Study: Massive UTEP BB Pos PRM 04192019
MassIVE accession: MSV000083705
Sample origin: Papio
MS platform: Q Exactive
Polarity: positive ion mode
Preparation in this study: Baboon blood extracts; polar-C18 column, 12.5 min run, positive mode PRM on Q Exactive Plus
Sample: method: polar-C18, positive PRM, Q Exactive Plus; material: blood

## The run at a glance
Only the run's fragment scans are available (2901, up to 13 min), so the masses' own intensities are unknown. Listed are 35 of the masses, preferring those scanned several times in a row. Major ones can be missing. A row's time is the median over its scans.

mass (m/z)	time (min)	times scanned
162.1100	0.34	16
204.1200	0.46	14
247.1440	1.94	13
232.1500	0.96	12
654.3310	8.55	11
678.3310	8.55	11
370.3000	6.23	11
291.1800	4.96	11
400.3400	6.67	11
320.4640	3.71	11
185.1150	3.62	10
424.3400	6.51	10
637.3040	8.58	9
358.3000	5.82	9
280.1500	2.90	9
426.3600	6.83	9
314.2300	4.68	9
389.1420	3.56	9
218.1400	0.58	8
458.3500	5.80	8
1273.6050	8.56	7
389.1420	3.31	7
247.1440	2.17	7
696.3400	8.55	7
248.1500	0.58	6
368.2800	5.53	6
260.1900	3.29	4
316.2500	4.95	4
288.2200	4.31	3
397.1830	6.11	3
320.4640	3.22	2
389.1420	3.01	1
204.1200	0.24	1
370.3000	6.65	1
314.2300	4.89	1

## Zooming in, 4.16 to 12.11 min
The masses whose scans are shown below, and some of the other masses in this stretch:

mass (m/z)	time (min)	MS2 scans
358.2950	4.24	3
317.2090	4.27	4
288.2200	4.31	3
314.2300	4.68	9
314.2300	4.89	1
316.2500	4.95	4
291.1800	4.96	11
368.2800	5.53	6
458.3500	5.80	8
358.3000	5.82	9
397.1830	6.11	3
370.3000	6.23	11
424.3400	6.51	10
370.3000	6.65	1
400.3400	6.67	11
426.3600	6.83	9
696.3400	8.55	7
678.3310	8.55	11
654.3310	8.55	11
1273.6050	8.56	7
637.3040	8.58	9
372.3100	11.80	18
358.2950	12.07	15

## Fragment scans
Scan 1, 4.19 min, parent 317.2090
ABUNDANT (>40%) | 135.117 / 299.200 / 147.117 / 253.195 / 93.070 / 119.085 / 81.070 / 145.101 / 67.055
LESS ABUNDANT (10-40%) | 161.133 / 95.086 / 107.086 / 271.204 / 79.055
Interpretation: Neutral losses: H2O to 299.200, CH2O2 to 271.204, CH2O2 + H2O to 253.195. Small ions: 107.086 C8H11+, 95.086 C7H11+, 93.070 C7H9+, 81.070 C6H9+, 79.055 C6H7+, 67.055 C5H7+. Formula candidates: C15H29N2O5+ 0.13.

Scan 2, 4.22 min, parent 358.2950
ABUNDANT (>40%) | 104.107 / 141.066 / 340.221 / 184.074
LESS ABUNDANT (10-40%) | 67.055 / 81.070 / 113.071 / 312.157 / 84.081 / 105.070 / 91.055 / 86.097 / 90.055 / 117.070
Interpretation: Small ions: 113.071 C5H9N2O+, 105.070 C8H9+, 104.107 C5H14NO+, 91.055 C7H7+, 90.055 C3H8NO2+, 86.097 C5H12N+, 84.081 C5H10N+, 81.070 C6H9+, 67.055 C5H7+.

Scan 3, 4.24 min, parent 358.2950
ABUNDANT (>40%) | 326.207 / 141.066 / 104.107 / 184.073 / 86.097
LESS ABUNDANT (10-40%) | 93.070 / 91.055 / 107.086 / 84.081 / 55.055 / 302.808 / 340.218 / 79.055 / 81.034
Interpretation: Small ions: 107.086 C8H11+, 104.107 C5H14NO+, 93.070 C7H9+, 91.055 C7H7+, 86.097 C5H12N+, 84.081 C5H10N+, 79.055 C6H7+, 55.055 C4H7+.

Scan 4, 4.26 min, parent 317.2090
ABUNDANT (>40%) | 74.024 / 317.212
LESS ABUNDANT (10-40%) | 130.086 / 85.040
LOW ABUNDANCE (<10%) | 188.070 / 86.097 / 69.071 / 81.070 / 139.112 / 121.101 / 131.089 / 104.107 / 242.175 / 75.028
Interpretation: Composition C20H29O3+; not identified further. This scan alone may not settle the call. Some main peaks are unassigned, so the spectrum may be mixed.

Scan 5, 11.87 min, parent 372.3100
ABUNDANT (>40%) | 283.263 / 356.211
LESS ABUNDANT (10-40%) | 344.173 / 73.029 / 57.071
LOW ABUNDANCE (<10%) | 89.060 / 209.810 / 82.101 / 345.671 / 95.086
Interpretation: Best ion formula, uncertain: C21H42NO4+. This spectrum alone may not be enough to confirm it. Estimated probability 0.62.
Assigned peaks: 57.071 C4H9+; 73.029 C3H5O2+; 95.086 C7H11+; 283.263 C18H35O2+ (C3H7NO2 lost)

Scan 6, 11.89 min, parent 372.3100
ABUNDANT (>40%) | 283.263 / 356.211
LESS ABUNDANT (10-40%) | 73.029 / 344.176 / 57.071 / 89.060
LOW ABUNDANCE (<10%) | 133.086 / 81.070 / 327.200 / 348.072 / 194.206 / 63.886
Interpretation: Best ion formula, uncertain: C21H42NO4+. This spectrum alone may not be enough to confirm it. Estimated probability 0.69.
Assigned peaks: 57.071 C4H9+; 73.029 C3H5O2+; 81.070 C6H9+; 283.263 C18H35O2+ (C3H7NO2 lost)

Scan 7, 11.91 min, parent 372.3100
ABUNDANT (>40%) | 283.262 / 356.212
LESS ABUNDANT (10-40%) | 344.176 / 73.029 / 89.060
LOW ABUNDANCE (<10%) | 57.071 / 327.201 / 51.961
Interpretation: Best ion formula, uncertain: C21H42NO4+. This spectrum alone may not be enough to confirm it. Estimated probability 0.60.
Assigned peaks: 57.071 C4H9+; 73.029 C3H5O2+; 283.262 C18H35O2+ (C3H7NO2 lost)

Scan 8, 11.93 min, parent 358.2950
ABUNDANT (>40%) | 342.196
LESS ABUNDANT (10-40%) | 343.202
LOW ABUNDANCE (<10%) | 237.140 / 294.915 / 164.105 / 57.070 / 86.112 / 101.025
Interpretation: Best ion formula, uncertain: C20H40NO4+. This scan alone may not settle the call.

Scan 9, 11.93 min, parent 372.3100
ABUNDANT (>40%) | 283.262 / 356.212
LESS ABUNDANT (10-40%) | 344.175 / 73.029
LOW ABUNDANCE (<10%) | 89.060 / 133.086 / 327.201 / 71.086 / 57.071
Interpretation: Best ion formula, uncertain: C21H42NO4+. This scan alone may not settle the call. Estimated probability 0.70.
Assigned peaks: 57.071 C4H9+; 71.086 C5H11+; 73.029 C3H5O2+; 283.262 C18H35O2+ (C3H7NO2 lost)

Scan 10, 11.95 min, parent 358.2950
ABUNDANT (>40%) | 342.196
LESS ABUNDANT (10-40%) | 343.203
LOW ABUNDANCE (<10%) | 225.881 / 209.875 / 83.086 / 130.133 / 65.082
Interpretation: Best ion formula, uncertain: C20H40NO4+. This scan alone may not settle the call.

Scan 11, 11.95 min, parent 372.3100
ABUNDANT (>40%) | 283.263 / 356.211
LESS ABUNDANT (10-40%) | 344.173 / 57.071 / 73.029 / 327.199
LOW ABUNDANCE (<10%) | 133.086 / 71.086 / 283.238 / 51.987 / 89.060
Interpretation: Best ion formula, uncertain: C21H42NO4+. This scan alone may not settle the call. Estimated probability 0.75.
Assigned peaks: 57.071 C4H9+; 71.086 C5H11+; 73.029 C3H5O2+; 283.263 C18H35O2+ (C3H7NO2 lost)

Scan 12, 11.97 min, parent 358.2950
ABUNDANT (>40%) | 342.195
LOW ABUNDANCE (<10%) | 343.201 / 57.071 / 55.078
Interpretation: Best ion formula, uncertain: C20H40NO4+. This scan alone may not settle the call.

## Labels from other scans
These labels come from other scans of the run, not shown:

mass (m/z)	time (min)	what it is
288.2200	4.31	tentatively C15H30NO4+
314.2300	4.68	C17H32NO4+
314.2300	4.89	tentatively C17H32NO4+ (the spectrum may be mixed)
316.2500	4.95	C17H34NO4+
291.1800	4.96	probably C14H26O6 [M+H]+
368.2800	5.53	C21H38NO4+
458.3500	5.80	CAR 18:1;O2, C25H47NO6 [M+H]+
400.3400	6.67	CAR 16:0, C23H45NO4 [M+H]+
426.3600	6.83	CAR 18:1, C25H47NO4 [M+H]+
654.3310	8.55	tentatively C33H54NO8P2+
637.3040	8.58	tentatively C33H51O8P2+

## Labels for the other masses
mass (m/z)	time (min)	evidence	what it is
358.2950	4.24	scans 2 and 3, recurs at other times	unknown (perhaps background, or a peak's tail)
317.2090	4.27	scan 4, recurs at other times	probably C20H29O3+ (the spectrum may be mixed) (perhaps background, or a peak's tail)
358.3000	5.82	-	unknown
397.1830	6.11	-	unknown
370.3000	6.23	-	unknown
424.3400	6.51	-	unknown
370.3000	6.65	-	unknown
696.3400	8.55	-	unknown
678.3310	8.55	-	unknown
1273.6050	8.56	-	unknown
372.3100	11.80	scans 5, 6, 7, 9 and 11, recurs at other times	tentatively C21H42NO4+ (perhaps background, or a peak's tail)
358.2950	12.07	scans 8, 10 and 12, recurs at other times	tentatively C20H40NO4+ (perhaps background, or a peak's tail)